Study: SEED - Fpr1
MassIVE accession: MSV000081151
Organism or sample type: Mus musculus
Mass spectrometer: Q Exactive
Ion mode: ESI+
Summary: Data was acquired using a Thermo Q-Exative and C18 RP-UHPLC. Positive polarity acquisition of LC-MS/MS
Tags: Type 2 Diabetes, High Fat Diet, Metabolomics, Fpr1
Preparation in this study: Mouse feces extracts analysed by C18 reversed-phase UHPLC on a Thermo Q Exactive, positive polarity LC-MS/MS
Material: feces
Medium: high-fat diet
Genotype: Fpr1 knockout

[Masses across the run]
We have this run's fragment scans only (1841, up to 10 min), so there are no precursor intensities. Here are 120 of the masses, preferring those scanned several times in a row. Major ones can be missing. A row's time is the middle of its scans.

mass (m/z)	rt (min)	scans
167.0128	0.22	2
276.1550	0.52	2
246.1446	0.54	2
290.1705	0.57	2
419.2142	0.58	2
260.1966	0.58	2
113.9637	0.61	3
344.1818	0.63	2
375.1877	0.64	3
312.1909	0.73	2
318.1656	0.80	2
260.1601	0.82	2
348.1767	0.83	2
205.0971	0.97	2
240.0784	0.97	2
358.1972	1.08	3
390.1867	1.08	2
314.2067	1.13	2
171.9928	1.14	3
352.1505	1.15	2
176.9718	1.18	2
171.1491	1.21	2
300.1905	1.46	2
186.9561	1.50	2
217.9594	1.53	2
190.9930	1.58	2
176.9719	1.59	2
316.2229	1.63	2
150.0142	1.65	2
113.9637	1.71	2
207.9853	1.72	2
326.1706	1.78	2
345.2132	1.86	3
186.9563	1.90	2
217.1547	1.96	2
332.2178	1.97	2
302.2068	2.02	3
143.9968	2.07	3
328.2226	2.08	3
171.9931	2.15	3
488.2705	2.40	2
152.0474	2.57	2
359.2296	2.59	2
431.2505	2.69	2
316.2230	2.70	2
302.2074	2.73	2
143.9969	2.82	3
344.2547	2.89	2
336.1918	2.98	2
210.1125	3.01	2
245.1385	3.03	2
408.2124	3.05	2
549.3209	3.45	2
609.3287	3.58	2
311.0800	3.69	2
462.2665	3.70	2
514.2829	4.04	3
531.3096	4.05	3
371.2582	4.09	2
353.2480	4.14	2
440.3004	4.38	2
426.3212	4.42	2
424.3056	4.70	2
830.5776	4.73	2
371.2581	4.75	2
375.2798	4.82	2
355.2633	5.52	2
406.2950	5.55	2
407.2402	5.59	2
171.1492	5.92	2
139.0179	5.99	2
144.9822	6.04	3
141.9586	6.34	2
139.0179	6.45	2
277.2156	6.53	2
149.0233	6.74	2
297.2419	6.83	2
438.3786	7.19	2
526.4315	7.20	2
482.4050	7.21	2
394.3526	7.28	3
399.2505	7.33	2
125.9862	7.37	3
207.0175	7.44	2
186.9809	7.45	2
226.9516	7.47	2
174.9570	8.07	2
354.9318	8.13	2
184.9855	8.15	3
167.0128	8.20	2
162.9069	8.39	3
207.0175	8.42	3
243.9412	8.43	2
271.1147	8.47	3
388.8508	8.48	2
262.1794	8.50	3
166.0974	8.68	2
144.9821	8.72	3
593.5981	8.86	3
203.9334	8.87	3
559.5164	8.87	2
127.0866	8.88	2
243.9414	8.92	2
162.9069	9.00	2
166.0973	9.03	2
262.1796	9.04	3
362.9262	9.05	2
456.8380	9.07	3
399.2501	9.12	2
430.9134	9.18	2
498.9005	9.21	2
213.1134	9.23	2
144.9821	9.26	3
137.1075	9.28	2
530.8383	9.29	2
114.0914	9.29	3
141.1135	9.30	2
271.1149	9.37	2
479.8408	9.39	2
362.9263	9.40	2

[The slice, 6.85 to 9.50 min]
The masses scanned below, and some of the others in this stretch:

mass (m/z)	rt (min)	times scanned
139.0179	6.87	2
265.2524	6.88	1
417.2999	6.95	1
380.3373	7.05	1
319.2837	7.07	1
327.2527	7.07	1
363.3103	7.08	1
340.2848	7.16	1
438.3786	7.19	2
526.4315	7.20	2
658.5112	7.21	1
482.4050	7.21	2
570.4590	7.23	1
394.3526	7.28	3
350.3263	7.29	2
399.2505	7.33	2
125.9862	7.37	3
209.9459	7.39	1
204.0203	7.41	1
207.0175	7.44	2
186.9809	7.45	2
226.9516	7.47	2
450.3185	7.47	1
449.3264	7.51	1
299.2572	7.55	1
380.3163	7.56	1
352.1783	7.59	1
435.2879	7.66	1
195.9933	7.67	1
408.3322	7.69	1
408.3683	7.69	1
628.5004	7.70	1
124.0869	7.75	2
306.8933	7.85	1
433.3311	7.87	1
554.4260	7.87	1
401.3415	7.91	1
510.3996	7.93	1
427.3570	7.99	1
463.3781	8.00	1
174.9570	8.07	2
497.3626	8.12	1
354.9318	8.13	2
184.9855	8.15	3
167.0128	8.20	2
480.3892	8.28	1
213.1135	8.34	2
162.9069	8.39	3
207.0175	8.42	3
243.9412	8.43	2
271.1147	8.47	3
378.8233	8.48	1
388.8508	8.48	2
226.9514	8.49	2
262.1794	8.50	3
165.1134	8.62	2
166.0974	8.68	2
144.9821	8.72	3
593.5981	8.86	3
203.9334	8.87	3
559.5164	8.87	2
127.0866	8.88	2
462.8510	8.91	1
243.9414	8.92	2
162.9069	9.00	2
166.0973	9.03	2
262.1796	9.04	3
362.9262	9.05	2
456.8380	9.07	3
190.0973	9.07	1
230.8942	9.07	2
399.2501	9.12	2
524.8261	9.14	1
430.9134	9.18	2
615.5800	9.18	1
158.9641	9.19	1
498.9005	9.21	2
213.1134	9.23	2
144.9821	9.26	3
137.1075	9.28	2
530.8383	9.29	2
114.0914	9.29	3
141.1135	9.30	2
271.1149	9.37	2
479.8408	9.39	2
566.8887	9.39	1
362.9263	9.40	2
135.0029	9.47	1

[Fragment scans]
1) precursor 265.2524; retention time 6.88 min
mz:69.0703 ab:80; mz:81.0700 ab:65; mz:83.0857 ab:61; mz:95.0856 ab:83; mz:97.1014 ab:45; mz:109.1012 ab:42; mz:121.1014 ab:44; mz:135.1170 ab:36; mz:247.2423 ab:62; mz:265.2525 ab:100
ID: Lipid FA 18:1 (C18H34O2, [M+H-H2O]+), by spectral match.
Assigned peaks:
  69.0703: C5H9+
  81.0700: C6H9+
  83.0857: C6H11+
  95.0856: C7H11+
  97.1014: C7H13+
  109.1012: C8H13+
  121.1014: C9H13+
  135.1170: C10H15+
  247.2423: C18H31+ loss of H2O
  265.2525: C18H33O+ precursor

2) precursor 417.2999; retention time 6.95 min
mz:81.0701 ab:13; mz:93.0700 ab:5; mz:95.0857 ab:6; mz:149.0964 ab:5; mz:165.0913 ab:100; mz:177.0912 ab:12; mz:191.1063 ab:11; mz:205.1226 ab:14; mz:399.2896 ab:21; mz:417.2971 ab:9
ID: Composition C26H41O4+; not identified further.
Assigned peaks:
  81.0701: C6H9+
  93.0700: C7H9+
  95.0857: C7H11+
  149.0964: C10H13O+
  165.0913: C10H13O2+
  177.0912: C11H13O2+
  191.1063: C12H15O2+
  205.1226: C13H17O2+
  399.2896: C26H39O3+ loss of H2O
  417.2971: C26H41O4+ precursor

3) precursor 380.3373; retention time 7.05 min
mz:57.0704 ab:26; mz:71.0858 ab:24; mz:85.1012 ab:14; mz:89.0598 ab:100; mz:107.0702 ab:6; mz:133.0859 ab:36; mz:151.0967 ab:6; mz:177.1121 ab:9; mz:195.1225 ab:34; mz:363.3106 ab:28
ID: [M+NH4]+ of C20H42O5; probably 3,6,9,12-Tetraoxatetracosan-1-ol, CCCCCCCCCCCCOCCOCCOCCOCCO or a near isomer.
Assigned peaks:
  57.0704: C4H9+
  71.0858: C5H11+
  85.1012: C6H13+
  107.0702: C4H11O3+
  151.0967: C6H15O4+
  195.1225: C8H19O5+
  363.3106: C20H43O5+ loss of NH3

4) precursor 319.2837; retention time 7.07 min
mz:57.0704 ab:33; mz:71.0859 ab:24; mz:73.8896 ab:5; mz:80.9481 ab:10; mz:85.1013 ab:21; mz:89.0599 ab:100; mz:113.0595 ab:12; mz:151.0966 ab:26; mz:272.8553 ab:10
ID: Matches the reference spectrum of Triethylene Glycol Monododecyl Ether. Formula C18H38O4, ion [M+H]+, structure C(C)CCCCCCCCCCOCCOCCOCCO. Chain isomers are possible.
Assigned peaks:
  57.0704: C4H9+
  71.0859: C5H11+
  85.1013: C6H13+
  151.0966: C6H15O4+

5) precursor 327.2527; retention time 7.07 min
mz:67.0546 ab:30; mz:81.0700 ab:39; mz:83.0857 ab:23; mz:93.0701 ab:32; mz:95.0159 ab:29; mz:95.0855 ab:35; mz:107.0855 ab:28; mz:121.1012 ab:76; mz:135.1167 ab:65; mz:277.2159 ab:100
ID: Composition C19H35O4+; not identified further.
Assigned peaks:
  67.0546: C5H7+
  81.0700: C6H9+
  83.0857: C6H11+
  93.0701: C7H9+
  95.0855: C7H11+
  107.0855: C8H11+
  121.1012: C9H13+
  135.1167: C10H15+
  277.2159: C18H29O2+

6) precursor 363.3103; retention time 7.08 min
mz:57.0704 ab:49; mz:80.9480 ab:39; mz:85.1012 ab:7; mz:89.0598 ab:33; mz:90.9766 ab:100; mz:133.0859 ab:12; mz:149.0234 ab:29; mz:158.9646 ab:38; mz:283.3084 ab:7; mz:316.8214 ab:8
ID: Elutes with scan 3, and together they fit one molecule, C20H42O5, as [M+NH4]+ there and [M+H]+ here. So this ion is probably C20H43O5+.

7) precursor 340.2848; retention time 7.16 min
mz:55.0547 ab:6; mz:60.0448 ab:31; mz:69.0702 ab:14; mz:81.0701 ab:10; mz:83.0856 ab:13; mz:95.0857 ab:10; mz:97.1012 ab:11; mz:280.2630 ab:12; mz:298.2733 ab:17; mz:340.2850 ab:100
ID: C20H38NO3+; most likely C20H37NO3 as [M+H]+. No structure assigned. Class: Fatty Acyls.
Assigned peaks:
  55.0547: C4H7+
  60.0448: C2H6NO+
  69.0702: C5H9+
  81.0701: C6H9+
  83.0856: C6H11+
  95.0857: C7H11+
  97.1012: C7H13+
  280.2630: C18H34NO+ loss of C2H4O2
  298.2733: C18H36NO2+ loss of C2H2O
  340.2850: C20H38NO3+ precursor

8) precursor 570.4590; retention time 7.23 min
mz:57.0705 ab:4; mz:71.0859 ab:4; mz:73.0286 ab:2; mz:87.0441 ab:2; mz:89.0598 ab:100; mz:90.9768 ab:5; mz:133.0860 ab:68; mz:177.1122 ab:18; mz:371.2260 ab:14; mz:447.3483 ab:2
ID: C29H64NO9+; most likely C29H60O9 as [M+NH4]+. No structure assigned.
Structure candidates for C29H60O9 [M+NH4]+, most likely first:
  CCCCCCCCCCCC(C)OCCOCCOCCOCCOCCOCCOCCOCCO 0.26
  CCCCCCCCCCCCCOCCOCCOCCOCCOCCOCCOCCOCCO 0.14
  CCCCCCCCCCC(CC)OCCOCCOCCOCCOCCOCCOCCOCCO (in silico) 0.04
  CCCCCCC(CCCCCC)OCCOCCOCCOCCOCCOCCOCCOCCO (in silico) 0.03
  not listed 0.53
Assigned peaks:
  57.0705: C4H9+
  89.0598: C4H9O2+
  133.0860: C6H13O3+
  177.1122: C8H17O4+

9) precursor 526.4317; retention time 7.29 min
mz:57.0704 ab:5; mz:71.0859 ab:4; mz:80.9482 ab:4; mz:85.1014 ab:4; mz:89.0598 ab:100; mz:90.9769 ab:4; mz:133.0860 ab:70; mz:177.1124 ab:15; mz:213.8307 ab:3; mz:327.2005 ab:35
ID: C27H60NO8+; most likely C27H56O8 as [M+NH4]+. No structure assigned.
Structure candidates for C27H56O8 [M+NH4]+, most likely first:
  CCCCCCCCCCCCCOCCOCCOCCOCCOCCOCCOCCO 0.19
  CCCCCCCCCCCC(C)OCCOCCOCCOCCOCCOCCOCCO (in silico) 0.10
  not listed 0.71
Assigned peaks:
  57.0704: C4H9+
  71.0859: C5H11+
  327.2005: C14H31O8+

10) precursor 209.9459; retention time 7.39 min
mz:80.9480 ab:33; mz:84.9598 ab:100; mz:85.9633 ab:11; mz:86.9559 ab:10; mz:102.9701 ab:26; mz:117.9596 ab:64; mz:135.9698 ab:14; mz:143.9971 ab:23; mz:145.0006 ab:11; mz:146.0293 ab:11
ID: Likely inorganic or metal-containing ion.

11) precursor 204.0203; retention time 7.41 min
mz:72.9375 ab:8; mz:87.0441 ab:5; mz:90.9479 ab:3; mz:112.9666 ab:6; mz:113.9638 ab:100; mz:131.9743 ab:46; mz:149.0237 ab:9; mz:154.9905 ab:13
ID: Likely inorganic or metal-containing ion.

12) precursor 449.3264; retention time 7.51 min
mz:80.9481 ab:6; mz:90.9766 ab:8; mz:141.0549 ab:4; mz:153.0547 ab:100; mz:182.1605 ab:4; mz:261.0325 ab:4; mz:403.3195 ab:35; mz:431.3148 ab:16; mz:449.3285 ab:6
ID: Composition C27H45O5+; not identified further.
Assigned peaks:
  153.0547: C8H9O3+
  403.3195: C26H43O3+ loss of CH2O2
  431.3148: C27H43O4+ loss of H2O
  449.3285: C27H45O5+ precursor

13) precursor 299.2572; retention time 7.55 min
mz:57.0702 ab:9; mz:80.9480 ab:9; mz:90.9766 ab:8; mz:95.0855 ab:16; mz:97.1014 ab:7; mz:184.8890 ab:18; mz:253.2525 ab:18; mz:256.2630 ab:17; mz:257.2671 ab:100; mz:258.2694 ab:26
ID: Losses from the precursor: CH2O2 to 253.2525. By mass alone: 97.1014 C7H13+, 95.0855 C7H11+, 57.0702 C4H9+. Formula: undetermined. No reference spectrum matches.

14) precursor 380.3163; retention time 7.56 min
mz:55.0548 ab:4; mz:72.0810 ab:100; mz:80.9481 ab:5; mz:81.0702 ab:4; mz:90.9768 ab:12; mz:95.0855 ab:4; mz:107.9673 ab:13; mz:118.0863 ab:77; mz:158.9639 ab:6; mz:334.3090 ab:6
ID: C23H42NO3+; most likely C23H41NO3 as [M+H]+. No structure assigned.
Assigned peaks:
  55.0548: C4H7+
  72.0810: C4H10N+
  81.0702: C6H9+
  95.0855: C7H11+
  118.0863: C5H12NO2+

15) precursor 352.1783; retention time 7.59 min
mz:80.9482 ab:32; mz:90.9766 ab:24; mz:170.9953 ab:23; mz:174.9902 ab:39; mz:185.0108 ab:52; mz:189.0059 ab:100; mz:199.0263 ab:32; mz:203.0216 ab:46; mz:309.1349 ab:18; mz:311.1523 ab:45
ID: Likely metal adduct ion.

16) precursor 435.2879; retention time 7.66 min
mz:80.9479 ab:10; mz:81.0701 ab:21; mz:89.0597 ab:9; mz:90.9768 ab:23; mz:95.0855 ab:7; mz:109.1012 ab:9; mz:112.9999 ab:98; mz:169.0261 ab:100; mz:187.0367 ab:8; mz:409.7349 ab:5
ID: C22H44O6P+; most likely C22H43O6P as [M+H]+. No structure assigned.
Structure candidates for C22H43O6P [M+H]+, most likely first:
  CCCCCCCCC=CCCCCCCC=COCC(O)COP(=O)(O)OC (in silico) 0.15
  not listed 0.85
Assigned peaks:
  81.0701: C6H9+
  95.0855: C7H11+
  109.1012: C8H13+
  112.9999: CH6O4P+
  169.0261: C4H10O5P+
  187.0367: C4H12O6P+

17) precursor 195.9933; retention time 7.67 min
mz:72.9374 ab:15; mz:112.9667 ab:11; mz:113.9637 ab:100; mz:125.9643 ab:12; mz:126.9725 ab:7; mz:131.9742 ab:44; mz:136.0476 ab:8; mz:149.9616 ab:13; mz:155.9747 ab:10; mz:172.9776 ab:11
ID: Likely inorganic or metal-containing ion.

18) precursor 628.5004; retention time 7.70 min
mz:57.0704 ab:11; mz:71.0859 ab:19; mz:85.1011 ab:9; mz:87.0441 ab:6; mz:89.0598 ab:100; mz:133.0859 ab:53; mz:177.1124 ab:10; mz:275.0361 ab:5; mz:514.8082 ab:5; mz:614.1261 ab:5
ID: C32H70NO10+; most likely C32H66O10 as [M+NH4]+. No structure assigned.
Structure candidates for C32H66O10 [M+NH4]+, most likely first:
  CCCCCCCCCCCCCCOCCOCCOCCOCCOCCOCCOCCOCCOCCO 0.50
  not listed 0.50
Assigned peaks:
  57.0704: C4H9+
  71.0859: C5H11+
  85.1011: C6H13+
  87.0441: C4H7O2+
  89.0598: C4H9O2+
  133.0859: C6H13O3+
  177.1124: C8H17O4+

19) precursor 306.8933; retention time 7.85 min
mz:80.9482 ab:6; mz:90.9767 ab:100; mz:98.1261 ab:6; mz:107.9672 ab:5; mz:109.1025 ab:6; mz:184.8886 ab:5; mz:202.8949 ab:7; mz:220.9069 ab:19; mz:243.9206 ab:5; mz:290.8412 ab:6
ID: Likely inorganic or metal-containing ion.

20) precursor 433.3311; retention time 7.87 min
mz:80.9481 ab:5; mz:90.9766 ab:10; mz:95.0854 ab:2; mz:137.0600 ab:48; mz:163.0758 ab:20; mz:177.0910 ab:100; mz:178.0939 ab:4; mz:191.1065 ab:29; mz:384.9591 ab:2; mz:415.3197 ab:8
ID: Composition C27H45O4+; not identified further.
Assigned peaks:
  137.0600: C8H9O2+
  163.0758: C10H11O2+
  177.0910: C11H13O2+
  191.1065: C12H15O2+
  415.3197: C27H43O3+ loss of H2O

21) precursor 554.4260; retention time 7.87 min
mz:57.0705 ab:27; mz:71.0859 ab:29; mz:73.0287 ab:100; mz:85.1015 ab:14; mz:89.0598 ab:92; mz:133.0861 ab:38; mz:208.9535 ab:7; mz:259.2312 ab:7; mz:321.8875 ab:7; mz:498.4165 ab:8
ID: C28H60NO9+; most likely C28H56O9 as [M+NH4]+. No structure assigned.
Structure candidates for C28H56O9 [M+NH4]+, most likely first:
  CCCCCCCCCCCCCC(=O)OCCOCCOCCOCCOCCOCCOCCO 0.25
  not listed 0.75
Assigned peaks:
  57.0705: C4H9+
  71.0859: C5H11+
  73.0287: C3H5O2+
  85.1015: C6H13+
  89.0598: C4H9O2+
  133.0861: C6H13O3+

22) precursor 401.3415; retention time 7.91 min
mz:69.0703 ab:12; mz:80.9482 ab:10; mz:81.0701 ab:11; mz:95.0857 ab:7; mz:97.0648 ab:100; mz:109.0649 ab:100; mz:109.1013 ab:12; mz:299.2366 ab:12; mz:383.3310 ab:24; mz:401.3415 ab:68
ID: Composition C27H45O2+; not identified further.
Assigned peaks:
  69.0703: C5H9+
  81.0701: C6H9+
  95.0857: C7H11+
  97.0648: C6H9O+
  109.0649: C7H9O+
  109.1013: C8H13+
  299.2366: C21H31O+
  383.3310: C27H43O+ loss of H2O
  401.3415: C27H45O2+ precursor

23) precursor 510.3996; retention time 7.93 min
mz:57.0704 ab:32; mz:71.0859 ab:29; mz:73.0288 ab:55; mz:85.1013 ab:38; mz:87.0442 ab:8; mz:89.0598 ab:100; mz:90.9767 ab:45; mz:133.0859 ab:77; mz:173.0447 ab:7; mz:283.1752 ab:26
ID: C26H56NO8+; most likely C26H52O8 as [M+NH4]+. No structure assigned.
Structure candidates for C26H52O8 [M+NH4]+, most likely first:
  CCCCCCCCCCCCCOCCOCCOCCOCCOCCOCCOC=O (in silico) 0.05
  CCCCCCCCCCCCCC(=O)OCCOCCOCCOCCOCCOCCO 0.05
  not listed 0.90
Assigned peaks:
  57.0704: C4H9+
  71.0859: C5H11+
  73.0288: C3H5O2+
  85.1013: C6H13+
  87.0442: C4H7O2+
  89.0598: C4H9O2+
  133.0859: C6H13O3+
  173.0447: C7H9O5+
  283.1752: C12H27O7+

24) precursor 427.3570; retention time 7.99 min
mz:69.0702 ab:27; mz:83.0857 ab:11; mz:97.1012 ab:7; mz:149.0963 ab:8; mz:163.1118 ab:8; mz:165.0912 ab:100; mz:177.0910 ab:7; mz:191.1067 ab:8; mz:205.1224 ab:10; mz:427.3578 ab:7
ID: Composition C29H47O2+; not identified further.
Assigned peaks:
  69.0702: C5H9+
  83.0857: C6H11+
  97.1012: C7H13+
  149.0963: C10H13O+
  163.1118: C11H15O+
  165.0912: C10H13O2+
  177.0910: C11H13O2+
  191.1067: C12H15O2+
  205.1224: C13H17O2+
  427.3578: C29H47O2+ precursor

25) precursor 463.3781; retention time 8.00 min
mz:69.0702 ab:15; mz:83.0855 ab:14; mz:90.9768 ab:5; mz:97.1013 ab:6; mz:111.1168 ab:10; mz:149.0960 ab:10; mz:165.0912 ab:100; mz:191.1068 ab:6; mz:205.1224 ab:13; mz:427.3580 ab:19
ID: Tentatively Cc1c(C)c2c(c(C)c1O)CCC(C)(CCCC(C)CCCC(C)(O)CCCC(C)(C)O)O2 or a related isomer (C29H50O4, [M+H]+).
Structure candidates for C29H50O4 [M+H]+, most likely first:
  Cc1c(C)c2c(c(C)c1O)CCC(C)(CCCC(C)CCCC(C)(O)CCCC(C)(C)O)O2 0.15
  Cc1c(C)c2c(c(C)c1O)CCC(C)(CCCC(C)CC(O)CC(C)CCCC(C)(C)O)O2 0.05
  not listed 0.80
Assigned peaks:
  69.0702: C5H9+
  83.0855: C6H11+
  97.1013: C7H13+
  111.1168: C8H15+
  149.0960: C10H13O+
  165.0912: C10H13O2+
  191.1068: C12H15O2+
  205.1224: C13H17O2+
  427.3580: C29H47O2+ loss of 2 H2O

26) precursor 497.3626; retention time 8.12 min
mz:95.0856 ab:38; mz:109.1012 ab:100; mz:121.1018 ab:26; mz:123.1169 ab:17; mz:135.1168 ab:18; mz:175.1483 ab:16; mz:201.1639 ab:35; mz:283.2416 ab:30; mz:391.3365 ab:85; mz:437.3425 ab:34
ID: Composition C32H49O4+; not identified further.
Assigned peaks:
  95.0856: C7H11+
  109.1012: C8H13+
  121.1018: C9H13+
  123.1169: C9H15+
  135.1168: C10H15+
  175.1483: C13H19+
  201.1639: C15H21+
  283.2416: C21H31+
  391.3365: C29H43+
  437.3425: C30H45O2+ loss of C2H4O2

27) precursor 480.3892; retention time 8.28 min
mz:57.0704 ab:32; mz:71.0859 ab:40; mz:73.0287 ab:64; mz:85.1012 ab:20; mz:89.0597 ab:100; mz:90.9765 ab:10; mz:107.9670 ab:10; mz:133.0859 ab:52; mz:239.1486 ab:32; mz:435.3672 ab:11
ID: C25H54NO7+; most likely C25H50O7 as [M+NH4]+. No structure assigned.
Structure candidates for C25H50O7 [M+NH4]+, most likely first:
  CCCCCCCCCCCCCCOCCOCCOCCOCCOCCOC=O (in silico) 0.11
  CCCCCCCCCCCCCOCCOCCOCCOCCOCCOC(C)=O 0.05
  not listed 0.84
Assigned peaks:
  57.0704: C4H9+
  71.0859: C5H11+
  73.0287: C3H5O2+
  85.1012: C6H13+
  239.1486: C10H23O6+
  435.3672: C24H51O6+ loss of CH3NO

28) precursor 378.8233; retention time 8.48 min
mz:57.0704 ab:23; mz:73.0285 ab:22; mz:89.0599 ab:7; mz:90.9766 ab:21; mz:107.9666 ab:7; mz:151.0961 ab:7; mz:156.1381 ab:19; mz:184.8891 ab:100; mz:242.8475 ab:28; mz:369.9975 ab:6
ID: Likely inorganic or metal-containing ion.

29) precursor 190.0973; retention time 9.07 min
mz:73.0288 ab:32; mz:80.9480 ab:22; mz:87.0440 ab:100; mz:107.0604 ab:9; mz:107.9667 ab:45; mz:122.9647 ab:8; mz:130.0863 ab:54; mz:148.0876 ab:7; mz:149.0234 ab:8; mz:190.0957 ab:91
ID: By mass alone: 107.0604 C6H7N2+. Formula: undetermined. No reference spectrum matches.

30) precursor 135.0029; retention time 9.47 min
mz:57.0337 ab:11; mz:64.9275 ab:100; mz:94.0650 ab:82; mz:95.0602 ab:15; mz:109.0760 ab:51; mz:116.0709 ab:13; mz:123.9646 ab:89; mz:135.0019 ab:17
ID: Formula: undetermined. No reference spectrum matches.

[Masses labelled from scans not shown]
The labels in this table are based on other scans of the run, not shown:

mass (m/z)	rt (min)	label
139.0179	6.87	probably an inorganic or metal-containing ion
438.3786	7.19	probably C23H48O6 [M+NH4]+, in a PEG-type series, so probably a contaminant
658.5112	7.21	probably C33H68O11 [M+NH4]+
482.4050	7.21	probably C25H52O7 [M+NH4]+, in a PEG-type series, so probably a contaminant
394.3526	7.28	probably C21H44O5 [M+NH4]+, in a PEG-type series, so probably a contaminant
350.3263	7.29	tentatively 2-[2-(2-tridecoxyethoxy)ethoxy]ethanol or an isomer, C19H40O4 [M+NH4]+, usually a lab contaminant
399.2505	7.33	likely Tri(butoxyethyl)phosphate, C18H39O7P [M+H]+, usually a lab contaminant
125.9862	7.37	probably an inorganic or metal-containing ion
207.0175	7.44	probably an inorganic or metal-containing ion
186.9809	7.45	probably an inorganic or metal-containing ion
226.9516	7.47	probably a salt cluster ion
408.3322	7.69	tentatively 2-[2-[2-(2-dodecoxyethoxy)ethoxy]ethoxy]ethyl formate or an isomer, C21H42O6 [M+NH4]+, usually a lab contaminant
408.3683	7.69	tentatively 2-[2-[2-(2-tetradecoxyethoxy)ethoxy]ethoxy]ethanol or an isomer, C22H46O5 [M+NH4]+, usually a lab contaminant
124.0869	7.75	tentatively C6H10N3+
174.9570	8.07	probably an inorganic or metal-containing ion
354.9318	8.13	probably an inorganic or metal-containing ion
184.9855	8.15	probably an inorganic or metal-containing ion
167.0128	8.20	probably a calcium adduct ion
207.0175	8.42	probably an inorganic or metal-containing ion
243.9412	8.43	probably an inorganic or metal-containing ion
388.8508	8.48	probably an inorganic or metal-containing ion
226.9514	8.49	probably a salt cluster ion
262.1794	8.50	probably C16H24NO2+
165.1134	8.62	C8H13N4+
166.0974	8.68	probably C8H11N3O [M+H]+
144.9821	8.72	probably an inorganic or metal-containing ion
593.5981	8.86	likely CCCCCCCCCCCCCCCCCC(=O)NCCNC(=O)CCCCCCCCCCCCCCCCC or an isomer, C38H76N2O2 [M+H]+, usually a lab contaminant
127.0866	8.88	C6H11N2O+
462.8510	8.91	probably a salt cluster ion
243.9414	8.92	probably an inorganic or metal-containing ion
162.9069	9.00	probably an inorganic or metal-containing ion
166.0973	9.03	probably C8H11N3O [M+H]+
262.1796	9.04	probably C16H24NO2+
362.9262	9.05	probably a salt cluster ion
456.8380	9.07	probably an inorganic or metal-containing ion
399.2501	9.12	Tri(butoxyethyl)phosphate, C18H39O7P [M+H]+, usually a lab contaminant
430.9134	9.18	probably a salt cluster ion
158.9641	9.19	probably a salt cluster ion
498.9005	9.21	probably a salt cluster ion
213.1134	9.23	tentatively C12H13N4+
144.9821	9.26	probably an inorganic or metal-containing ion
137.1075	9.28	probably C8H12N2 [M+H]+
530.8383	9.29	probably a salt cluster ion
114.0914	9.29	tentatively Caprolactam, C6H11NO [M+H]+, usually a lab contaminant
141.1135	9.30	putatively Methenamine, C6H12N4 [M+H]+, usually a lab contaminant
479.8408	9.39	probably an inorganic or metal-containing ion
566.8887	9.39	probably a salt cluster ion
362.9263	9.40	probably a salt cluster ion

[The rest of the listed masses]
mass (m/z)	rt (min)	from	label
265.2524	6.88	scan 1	putatively FA 18:1, C18H34O2 [M+H-H2O]+
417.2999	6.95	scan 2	C26H41O4+
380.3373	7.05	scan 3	likely 3,6,9,12-Tetraoxatetracosan-1-ol or an isomer, C20H42O5 [M+NH4]+, usually a lab contaminant
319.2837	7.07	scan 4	putatively Triethylene Glycol Monododecyl Ether or an isomer, C18H38O4 [M+H]+, usually a lab contaminant
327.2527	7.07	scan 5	C19H35O4+
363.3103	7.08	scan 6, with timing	probably [M+H]+ of the molecule that gives 380.3373 (likely 3,6,9,12-Tetraoxatetracosan-1-ol or an isomer), usually a lab contaminant
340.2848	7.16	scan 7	probably C20H37NO3 [M+H]+
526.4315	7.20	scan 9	probably C27H56O8 [M+NH4]+, in a PEG-type series, so probably a contaminant
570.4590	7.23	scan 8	probably C29H60O9 [M+NH4]+, in a PEG-type series, so probably a contaminant
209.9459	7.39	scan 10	probably an inorganic or metal-containing ion
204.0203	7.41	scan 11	probably an inorganic or metal-containing ion
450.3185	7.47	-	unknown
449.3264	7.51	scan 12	C27H45O5+
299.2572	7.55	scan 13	unknown
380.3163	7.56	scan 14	probably C23H41NO3 [M+H]+
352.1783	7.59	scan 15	probably a metal adduct ion
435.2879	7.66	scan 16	probably C22H43O6P [M+H]+
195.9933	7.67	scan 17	probably an inorganic or metal-containing ion
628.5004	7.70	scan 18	probably C32H66O10 [M+NH4]+, in a PEG-type series, so probably a contaminant
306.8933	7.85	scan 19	probably an inorganic or metal-containing ion
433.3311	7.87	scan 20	C27H45O4+
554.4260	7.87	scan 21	probably C28H56O9 [M+NH4]+
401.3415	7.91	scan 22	C27H45O2+
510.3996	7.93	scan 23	probably C26H52O8 [M+NH4]+
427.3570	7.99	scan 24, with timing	probably [M+H-2H2O]+ of the molecule that gives 463.3781 (C29H50O4)
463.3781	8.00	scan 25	tentatively Cc1c(C)c2c(c(C)c1O)CCC(C)(CCCC(C)CCCC(C)(O)CCCC(C)(C)O)O2 or an isomer, C29H50O4 [M+H]+
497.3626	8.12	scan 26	C32H49O4+
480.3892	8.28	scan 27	probably C25H50O7 [M+NH4]+
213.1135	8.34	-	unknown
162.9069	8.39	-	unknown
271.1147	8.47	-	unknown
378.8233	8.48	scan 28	probably an inorganic or metal-containing ion
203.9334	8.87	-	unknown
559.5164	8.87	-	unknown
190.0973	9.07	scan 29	unknown
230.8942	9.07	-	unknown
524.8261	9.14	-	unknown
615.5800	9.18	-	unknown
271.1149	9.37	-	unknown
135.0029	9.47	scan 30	unknown

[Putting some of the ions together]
- At 7.05 min, 2 masses probably come from one molecule, likely 3,6,9,12-Tetraoxatetracosan-1-ol or an isomer (C20H42O5), usually a lab contaminant: 380.3373 [M+NH4]+ and 363.3103 [M+H]+.
- At 8.00 min, 2 masses probably come from one molecule, tentatively Cc1c(C)c2c(c(C)c1O)CCC(C)(CCCC(C)CCCC(C)(O)CCCC(C)(C)O)O2 or an isomer (C29H50O4): 463.3781 [M+H]+ and 427.3570 [M+H-2H2O]+.